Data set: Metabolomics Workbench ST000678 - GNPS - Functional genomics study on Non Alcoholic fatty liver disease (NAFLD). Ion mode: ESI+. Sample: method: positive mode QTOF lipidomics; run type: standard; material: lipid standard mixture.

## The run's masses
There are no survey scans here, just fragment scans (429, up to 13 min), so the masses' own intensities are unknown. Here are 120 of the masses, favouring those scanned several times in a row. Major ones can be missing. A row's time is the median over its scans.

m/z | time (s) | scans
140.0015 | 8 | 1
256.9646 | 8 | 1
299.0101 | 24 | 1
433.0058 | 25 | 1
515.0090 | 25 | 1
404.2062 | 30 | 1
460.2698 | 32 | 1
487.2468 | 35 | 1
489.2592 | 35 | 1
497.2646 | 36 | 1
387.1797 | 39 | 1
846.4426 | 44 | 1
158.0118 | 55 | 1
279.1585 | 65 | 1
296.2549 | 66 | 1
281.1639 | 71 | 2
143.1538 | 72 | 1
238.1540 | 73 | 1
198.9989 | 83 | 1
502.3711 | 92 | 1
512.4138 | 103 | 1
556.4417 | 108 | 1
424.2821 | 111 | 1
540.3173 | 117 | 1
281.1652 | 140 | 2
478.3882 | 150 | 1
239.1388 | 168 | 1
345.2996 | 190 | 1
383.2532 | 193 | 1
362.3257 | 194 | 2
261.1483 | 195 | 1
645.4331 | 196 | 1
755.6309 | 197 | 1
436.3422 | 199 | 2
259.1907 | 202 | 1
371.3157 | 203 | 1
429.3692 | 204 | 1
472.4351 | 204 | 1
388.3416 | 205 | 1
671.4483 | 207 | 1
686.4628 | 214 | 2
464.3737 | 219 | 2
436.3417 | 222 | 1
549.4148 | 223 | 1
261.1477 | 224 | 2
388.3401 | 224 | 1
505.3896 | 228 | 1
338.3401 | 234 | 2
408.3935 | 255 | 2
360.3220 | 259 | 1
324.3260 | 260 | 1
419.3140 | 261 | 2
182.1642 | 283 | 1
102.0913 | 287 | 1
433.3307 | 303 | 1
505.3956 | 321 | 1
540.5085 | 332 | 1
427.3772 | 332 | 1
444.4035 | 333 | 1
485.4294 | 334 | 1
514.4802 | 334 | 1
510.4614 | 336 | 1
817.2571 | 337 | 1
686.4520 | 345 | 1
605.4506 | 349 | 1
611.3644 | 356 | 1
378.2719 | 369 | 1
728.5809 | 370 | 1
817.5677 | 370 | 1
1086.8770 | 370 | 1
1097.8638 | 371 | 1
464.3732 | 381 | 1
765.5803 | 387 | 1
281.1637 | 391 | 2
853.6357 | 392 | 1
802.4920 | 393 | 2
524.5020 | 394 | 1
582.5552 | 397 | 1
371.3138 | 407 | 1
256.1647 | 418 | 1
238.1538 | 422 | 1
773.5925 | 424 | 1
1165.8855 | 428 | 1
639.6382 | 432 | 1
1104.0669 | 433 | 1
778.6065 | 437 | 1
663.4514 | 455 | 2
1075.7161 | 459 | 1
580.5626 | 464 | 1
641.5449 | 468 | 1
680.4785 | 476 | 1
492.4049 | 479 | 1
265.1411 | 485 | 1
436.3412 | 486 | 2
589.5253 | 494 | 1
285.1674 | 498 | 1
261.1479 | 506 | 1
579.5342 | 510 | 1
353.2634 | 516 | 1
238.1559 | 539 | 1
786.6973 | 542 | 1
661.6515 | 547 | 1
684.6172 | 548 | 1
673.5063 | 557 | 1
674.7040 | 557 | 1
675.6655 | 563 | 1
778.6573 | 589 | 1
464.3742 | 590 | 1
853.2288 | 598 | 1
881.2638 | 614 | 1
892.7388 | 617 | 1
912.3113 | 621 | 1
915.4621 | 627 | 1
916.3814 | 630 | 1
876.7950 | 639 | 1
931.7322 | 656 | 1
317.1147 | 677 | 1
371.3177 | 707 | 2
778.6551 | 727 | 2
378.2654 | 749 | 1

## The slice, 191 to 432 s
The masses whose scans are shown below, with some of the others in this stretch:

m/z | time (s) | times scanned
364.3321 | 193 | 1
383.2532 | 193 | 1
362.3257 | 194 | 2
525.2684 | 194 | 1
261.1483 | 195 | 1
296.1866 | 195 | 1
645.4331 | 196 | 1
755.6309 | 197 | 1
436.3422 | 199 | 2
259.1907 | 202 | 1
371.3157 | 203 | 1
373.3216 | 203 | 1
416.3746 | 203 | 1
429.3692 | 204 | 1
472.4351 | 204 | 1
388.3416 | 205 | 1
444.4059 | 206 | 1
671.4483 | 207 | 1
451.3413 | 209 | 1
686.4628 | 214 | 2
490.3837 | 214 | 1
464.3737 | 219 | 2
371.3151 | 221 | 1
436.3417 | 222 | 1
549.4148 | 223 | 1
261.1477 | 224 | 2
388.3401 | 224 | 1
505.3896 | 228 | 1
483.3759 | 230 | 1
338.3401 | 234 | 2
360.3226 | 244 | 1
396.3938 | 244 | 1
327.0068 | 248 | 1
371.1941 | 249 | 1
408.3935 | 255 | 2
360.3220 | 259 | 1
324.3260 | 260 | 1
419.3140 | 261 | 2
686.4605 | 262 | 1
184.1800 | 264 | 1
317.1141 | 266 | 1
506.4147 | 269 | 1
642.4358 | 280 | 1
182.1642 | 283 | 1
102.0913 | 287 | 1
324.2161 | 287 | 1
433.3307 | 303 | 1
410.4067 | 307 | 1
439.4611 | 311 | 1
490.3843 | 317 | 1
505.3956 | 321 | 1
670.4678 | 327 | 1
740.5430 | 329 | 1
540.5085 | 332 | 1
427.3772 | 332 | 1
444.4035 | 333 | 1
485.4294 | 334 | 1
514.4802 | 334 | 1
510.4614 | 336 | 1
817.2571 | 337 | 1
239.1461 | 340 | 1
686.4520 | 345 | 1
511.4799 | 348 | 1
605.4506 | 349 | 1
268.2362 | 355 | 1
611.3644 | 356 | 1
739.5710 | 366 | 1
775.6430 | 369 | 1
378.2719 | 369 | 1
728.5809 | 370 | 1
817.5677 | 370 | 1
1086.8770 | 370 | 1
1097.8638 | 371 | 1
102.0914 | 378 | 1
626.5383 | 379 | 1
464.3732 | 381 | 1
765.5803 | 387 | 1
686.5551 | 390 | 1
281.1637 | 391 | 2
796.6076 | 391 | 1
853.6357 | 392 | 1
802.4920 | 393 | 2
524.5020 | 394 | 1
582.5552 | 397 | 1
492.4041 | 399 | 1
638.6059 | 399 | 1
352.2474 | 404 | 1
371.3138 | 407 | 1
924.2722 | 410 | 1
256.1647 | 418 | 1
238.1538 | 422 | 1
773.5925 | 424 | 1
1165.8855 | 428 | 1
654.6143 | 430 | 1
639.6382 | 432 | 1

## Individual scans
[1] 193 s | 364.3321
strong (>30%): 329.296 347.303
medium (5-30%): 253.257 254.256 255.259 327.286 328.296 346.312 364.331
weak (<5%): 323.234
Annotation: Precursor loses NH3 to 347.303, H2O + NH3 to 329.296. Tentative formulas, best first: C22H42N3O+ 0.95. The first would be C22H41N3O as [M+H]+. Assuming C22H42N3O+: fragment formulas: 347.303 C22H39N2O+, 329.296 C22H37N2+.

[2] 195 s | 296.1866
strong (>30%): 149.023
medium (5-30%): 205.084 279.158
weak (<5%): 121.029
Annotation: [M+NH4]+ of C16H22O4; probably Dibutyl phthalate, CCCCOC(=O)c1ccccc1C(=O)OCCCC or a near isomer. Confidence 0.90.
Assigned peaks: 149.023: C8H5O3+; 279.158: C16H23O4+ (loss of NH3)
Possible structures for C16H22O4 [M+NH4]+ (probability): Dibutyl phthalate, CCCCOC(=O)c1ccccc1C(=O)OCCCC: 45%; Diisobutyl phthalate, CC(C)COC(=O)c1ccccc1C(=O)OCC(C)C: 3%; other: 52%

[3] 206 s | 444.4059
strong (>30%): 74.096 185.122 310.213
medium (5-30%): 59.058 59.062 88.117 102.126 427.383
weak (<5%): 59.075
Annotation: By mass alone: 74.096 C4H12N+, 59.062 C2H7N2+.

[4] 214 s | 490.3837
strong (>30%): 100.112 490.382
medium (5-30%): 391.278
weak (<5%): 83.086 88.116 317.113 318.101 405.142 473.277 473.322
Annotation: By mass alone: 100.112 C6H14N+, 83.086 C6H11+.

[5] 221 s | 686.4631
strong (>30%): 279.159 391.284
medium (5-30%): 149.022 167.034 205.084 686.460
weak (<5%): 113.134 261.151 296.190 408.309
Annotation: Tentative composition C40H64NO8+. Another ion of the same compound would help confirm this. Confidence 0.65.
Assigned peaks: 149.022: C8H5O3+; 167.034: C8H7O4+; 205.084: C12H13O3+; 279.159: C16H23O4+; 391.284: C24H39O4+; 686.460: C40H64NO8+ (precursor)

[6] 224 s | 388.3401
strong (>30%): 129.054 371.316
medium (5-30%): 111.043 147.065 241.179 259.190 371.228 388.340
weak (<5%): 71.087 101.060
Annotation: Likely Di(2-ethylhexyl) adipate, CCCCC(CC)COC(=O)CCCCC(=O)OCC(CC)CCCC (C22H42O4, [M+NH4]+). Confidence 0.85. Class: Fatty Acyls.
Assigned peaks: 101.060: C5H9O2+; 111.043: C6H7O2+; 129.054: C6H9O3+; 147.065: C6H11O4+; 259.190: C14H27O4+ from *OC(=O)CCCCC(=O)OCC(CC)CCCC; 371.316: C22H43O4+ (loss of NH3); 388.340: C22H46NO4+ (precursor)
Possible structures for C22H42O4 [M+NH4]+ (probability): Di(2-ethylhexyl) adipate, CCCCC(CC)COC(=O)CCCCC(=O)OCC(CC)CCCC: 85%; Dioctyl adipate, CCCCCCCCOC(=O)CCCCC(=O)OCCCCCCCC: 7%; other: 8%

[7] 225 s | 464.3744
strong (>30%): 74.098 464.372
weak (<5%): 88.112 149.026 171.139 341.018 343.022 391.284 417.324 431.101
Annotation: Tentative composition C28H50NO4+. A better scan would help confirm this.

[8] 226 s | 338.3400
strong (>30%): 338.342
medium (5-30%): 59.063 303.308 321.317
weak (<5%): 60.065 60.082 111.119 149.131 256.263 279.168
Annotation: Composition C22H44NO+; not identified further.

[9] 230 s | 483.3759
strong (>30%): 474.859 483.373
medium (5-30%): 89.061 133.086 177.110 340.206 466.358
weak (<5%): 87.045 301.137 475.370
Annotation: By mass alone: 89.061 C4H9O2+, 87.045 C4H7O2+.

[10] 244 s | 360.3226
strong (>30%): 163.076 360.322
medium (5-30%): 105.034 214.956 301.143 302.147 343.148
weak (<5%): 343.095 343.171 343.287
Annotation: Composition C22H43NNaO+; not identified further. Another ion of the same compound would help confirm this.

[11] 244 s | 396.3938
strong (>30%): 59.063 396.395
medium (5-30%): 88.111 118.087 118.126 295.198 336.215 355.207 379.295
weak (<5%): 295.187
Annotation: By mass alone: 118.087 C5H12NO2+, 88.111 C5H14N+.

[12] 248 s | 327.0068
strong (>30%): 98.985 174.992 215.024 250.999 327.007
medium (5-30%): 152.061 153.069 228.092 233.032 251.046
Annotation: Ion C9H19Cl3O4P+, likely [M+H]+ of C9H18Cl3O4P; structure open.

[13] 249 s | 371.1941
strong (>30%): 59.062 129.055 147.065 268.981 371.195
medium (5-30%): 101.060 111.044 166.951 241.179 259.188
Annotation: By mass alone: 101.060 C5H9O2+.

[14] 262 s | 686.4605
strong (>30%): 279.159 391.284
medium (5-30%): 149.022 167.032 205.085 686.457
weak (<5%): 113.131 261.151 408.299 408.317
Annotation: Tentative formulas, best first: C40H64NO8+ 0.14.

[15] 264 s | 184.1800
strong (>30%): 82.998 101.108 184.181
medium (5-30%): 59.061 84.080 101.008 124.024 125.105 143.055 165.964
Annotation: Tentative composition C10H22N3+. Another ion of the same compound would help confirm this.

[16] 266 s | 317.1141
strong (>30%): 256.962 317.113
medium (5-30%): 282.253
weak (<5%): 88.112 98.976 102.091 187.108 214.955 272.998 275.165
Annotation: Tentative composition C16H22KO4+. Another ion of the same compound would help confirm this.

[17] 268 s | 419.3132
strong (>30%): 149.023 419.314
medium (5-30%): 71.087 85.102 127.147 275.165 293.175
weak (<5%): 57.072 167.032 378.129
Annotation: [M+H]+ of C26H42O4; probably Diisononyl phthalate, CC(C)CCCCCCOC(=O)c1ccccc1C(=O)OCCCCCCC(C)C or a near isomer. Confidence 0.76. Class: Benzene and substituted derivatives.
Assigned peaks: 85.102: C6H13+; 127.147: C9H19+; 149.023: C8H5O3+; 275.165: C17H23O3+; 293.175: C17H25O4+; 419.314: C26H43O4+ (precursor)

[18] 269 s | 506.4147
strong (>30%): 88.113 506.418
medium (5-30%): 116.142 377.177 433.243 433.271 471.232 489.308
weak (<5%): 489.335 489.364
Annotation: By mass alone: 116.142 C7H18N+, 88.113 C5H14N+.

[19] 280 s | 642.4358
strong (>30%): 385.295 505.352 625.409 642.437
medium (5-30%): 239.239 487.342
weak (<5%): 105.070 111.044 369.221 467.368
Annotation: Precursor loses NH3 to 625.409. Tentative formulas, best first: C38H60NO7+ 0.75. Assuming C38H60NO7+: assigned product ions: 625.409 C38H57O7+, 505.352 C30H49O6+, 487.342 C30H47O5+, 467.368 C35H47+, 385.295 C22H41O5+, 105.070 C8H9+.

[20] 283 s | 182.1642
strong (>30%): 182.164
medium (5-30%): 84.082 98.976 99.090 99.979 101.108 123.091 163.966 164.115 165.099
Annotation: Tentative composition C10H20N3+. The call may need more than this one scan.

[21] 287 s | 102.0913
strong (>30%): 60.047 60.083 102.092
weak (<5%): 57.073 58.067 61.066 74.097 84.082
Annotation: Tentative composition C5H12NO+.

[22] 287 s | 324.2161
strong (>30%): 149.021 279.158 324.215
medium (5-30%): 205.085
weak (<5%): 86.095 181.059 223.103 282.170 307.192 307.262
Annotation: Tentative composition C18H30NO4+. The call may need more than this one scan.

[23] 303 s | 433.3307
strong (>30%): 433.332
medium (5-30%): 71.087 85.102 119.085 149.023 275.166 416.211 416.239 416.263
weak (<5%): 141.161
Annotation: Ion C27H45O4+, likely [M+H]+ of C27H44O4; structure open. Confidence 0.96. Class: Benzene and substituted derivatives.
Assigned peaks: 71.087: C5H11+; 85.102: C6H13+; 119.085: C9H11+; 149.023: C8H5O3+; 275.166: C17H23O3+; 433.332: C27H45O4+ (precursor)
Possible structures for C27H44O4 [M+H]+ (probability): 2-O-decyl 1-O-nonyl benzene-1,2-dicarboxylate, CCCCCCCCCCOC(=O)c1ccccc1C(=O)OCCCCCCCCC: 14%; other: 86%

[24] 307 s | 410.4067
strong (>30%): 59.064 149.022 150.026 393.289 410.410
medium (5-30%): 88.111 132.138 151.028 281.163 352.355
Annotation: By mass alone: 132.138 C7H18NO+, 88.111 C5H14N+.

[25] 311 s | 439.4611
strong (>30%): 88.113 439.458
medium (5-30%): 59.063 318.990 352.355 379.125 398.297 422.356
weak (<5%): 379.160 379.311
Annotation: Composition C28H59N2O+; not identified further. A better scan would help confirm this. Confidence 0.92.
Assigned peaks: 88.113: C5H14N+; 352.355: C23H46NO+ (loss of C5H13N); 439.458: C28H59N2O+ (precursor)

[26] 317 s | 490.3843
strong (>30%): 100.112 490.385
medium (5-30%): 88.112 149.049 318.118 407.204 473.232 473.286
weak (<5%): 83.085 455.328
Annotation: By mass alone: 100.112 C6H14N+, 88.112 C5H14N+, 83.085 C6H11+.

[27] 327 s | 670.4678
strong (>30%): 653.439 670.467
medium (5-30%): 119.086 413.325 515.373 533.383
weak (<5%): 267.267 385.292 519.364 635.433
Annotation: Ion C40H64NO7+, likely [M+NH4]+ of C40H60O7; structure open. Confidence 0.79.
Assigned peaks: 119.086: C9H11+; 413.325: C24H45O5+; 515.373: C32H51O5+; 533.383: C32H53O6+; 653.439: C40H61O7+ (loss of NH3); 670.467: C40H64NO7+ (precursor)

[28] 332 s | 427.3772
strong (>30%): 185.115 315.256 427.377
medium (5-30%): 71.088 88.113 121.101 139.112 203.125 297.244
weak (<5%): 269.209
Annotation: Composition C26H51O4+; not identified further. A better scan would help confirm this.

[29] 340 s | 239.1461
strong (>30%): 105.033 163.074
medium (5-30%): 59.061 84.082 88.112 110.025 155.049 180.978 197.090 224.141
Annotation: By mass alone: 88.112 C5H14N+, 59.061 C2H7N2+.

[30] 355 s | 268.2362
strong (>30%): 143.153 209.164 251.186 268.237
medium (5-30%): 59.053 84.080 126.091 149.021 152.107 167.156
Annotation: By mass alone: 143.153 C8H19N2+, 84.080 C5H10N+.

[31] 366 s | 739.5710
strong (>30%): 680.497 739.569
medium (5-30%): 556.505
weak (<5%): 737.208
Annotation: Ion C40H81N2NaO6P+, likely [M+Na]+ of C40H81N2O6P; structure open. Confidence 0.88. Class: Sphingolipids.
Assigned peaks: 680.497: C37H72NNaO6P+ (loss of C3H9N); 739.569: C40H81N2NaO6P+ (precursor)

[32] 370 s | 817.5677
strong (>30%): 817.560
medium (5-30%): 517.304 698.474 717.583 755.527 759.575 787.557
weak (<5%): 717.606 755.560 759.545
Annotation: Precursor loses CH2O to 787.557.

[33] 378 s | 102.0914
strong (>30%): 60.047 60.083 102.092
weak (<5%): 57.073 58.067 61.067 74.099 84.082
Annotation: Tentative composition C5H12NO+.

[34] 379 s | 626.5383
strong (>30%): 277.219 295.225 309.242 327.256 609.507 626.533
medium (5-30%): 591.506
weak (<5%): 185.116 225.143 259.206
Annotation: Composition C37H72NO6+; not identified further. Confidence 0.92. Class: Glycerolipids. A better scan would help confirm this.
Assigned peaks: 295.225: C18H31O3+; 309.242: C19H33O3+; 609.507: C37H69O6+ (loss of NH3); 626.533: C37H72NO6+ (precursor)

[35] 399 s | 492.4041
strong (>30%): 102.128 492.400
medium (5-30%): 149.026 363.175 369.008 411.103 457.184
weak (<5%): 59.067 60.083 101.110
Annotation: By mass alone: 102.128 C6H16N+. Tentative formulas, best first: C30H54NO4+ 0.23.

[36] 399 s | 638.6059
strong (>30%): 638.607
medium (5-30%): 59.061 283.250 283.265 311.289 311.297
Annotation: Tentative composition C40H80NO4+. A better scan would help confirm this.

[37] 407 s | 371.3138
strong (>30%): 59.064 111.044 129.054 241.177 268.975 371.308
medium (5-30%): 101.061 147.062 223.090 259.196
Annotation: Composition C22H43O4+; not identified further. A better scan would help confirm this.

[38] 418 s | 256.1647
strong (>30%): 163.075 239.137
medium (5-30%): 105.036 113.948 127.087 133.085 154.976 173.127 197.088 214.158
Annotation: Precursor loses NH3 to 239.137. Tentative formulas, best first: C12H22N3O3+ 0.94. The first would be C12H21N3O3 as [M+H]+. Assuming C12H22N3O3+: fragments: 239.137 C12H19N2O3+, 173.127 C8H17N2O2+, 163.075 C10H11O2+, 127.087 C6H11N2O+.

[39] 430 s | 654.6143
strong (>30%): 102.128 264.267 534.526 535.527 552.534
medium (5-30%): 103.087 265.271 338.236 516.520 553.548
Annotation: By mass alone: 103.087 C4H11N2O+, 102.128 C6H16N+.

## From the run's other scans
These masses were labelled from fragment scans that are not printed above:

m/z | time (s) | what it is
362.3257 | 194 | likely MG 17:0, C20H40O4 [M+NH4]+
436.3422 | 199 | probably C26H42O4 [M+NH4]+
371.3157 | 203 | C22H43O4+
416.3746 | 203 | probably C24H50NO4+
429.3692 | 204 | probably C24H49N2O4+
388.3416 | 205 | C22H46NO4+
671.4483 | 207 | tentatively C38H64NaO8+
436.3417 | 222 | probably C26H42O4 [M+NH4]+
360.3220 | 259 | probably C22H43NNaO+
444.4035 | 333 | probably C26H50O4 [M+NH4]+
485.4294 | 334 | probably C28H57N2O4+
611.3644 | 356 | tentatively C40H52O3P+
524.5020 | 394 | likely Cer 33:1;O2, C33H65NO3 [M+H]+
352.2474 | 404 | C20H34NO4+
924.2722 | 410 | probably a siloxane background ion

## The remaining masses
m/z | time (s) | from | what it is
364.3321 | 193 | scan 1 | unlabelled
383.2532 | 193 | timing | probably [M+K]+ of the molecule that gives 362.3257 (likely MG 17:0)
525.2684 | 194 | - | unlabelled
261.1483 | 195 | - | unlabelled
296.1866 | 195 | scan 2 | likely Dibutyl phthalate or an isomer, C16H22O4 [M+NH4]+, usually a lab contaminant
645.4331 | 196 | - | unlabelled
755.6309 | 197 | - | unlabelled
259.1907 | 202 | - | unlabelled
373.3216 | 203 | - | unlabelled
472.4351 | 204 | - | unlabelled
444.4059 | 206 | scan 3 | unlabelled
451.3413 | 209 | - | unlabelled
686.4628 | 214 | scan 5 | tentatively C40H64NO8+
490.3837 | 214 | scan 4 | unlabelled
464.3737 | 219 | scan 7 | tentatively C28H50NO4+
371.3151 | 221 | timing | probably [M+H]+ of the molecule that gives 388.3401 (likely Di(2-ethylhexyl) adipate), usually a lab contaminant
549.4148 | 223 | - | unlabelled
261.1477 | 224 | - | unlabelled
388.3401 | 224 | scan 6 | likely Di(2-ethylhexyl) adipate, C22H42O4 [M+NH4]+, usually a lab contaminant
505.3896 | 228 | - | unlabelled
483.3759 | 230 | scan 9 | unlabelled
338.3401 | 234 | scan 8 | probably C22H44NO+
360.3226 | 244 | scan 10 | probably C22H43NNaO+
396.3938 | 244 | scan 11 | unlabelled
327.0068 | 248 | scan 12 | probably C9H18Cl3O4P [M+H]+
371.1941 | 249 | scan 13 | unlabelled
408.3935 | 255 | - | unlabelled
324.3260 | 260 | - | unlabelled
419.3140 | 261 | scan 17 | likely Diisononyl phthalate or an isomer, C26H42O4 [M+H]+, usually a lab contaminant
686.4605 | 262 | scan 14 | unlabelled
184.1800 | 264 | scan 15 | tentatively C10H22N3+
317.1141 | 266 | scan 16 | tentatively C16H22KO4+
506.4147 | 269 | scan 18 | unlabelled
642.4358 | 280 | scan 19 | unlabelled
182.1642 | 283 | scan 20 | tentatively C10H20N3+
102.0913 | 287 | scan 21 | tentatively C5H12NO+
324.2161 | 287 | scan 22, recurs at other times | tentatively C18H30NO4+ (perhaps background, or a peak's tail)
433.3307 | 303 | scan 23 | probably C27H44O4 [M+H]+
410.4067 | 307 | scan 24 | unlabelled
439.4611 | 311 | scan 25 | probably C28H59N2O+
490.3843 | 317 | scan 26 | unlabelled
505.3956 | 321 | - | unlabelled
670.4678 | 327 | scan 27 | probably C40H60O7 [M+NH4]+
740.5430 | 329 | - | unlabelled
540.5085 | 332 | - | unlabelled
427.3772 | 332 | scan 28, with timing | probably [M+H]+ of the molecule that gives 444.4035 (C26H50O4)
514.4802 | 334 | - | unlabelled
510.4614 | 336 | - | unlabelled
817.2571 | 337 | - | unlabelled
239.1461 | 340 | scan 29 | unlabelled
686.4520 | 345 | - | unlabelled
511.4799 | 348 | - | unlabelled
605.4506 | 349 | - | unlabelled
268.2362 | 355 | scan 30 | unlabelled
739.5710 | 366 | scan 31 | probably C40H81N2O6P [M+Na]+
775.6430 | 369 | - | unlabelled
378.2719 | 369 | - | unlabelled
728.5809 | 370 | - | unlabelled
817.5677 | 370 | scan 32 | unlabelled
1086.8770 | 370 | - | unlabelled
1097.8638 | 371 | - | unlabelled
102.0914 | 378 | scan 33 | tentatively C5H12NO+
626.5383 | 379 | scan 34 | probably C37H72NO6+
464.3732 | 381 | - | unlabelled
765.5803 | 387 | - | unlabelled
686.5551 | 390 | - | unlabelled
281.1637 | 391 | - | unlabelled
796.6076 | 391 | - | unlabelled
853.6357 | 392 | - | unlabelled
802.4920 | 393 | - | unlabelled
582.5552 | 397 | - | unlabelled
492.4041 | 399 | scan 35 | unlabelled
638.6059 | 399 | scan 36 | tentatively C40H80NO4+
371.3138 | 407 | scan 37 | probably C22H43O4+
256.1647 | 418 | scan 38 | unlabelled
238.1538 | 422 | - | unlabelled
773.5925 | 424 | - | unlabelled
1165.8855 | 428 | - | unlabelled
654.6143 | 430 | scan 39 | unlabelled
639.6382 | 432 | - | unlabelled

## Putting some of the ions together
- At 194 s, 2 masses probably come from one molecule, likely MG 17:0 (C20H40O4): 362.3257 [M+NH4]+ and 383.2532 [M+K]+.
- At 224 s, 2 masses probably come from one molecule, likely Di(2-ethylhexyl) adipate (C22H42O4), usually a lab contaminant: 388.3401 [M+NH4]+ and 371.3151 [M+H]+.
- At 333 s, 2 masses probably come from one molecule, C26H50O4: 444.4035 [M+NH4]+ and 427.3772 [M+H]+.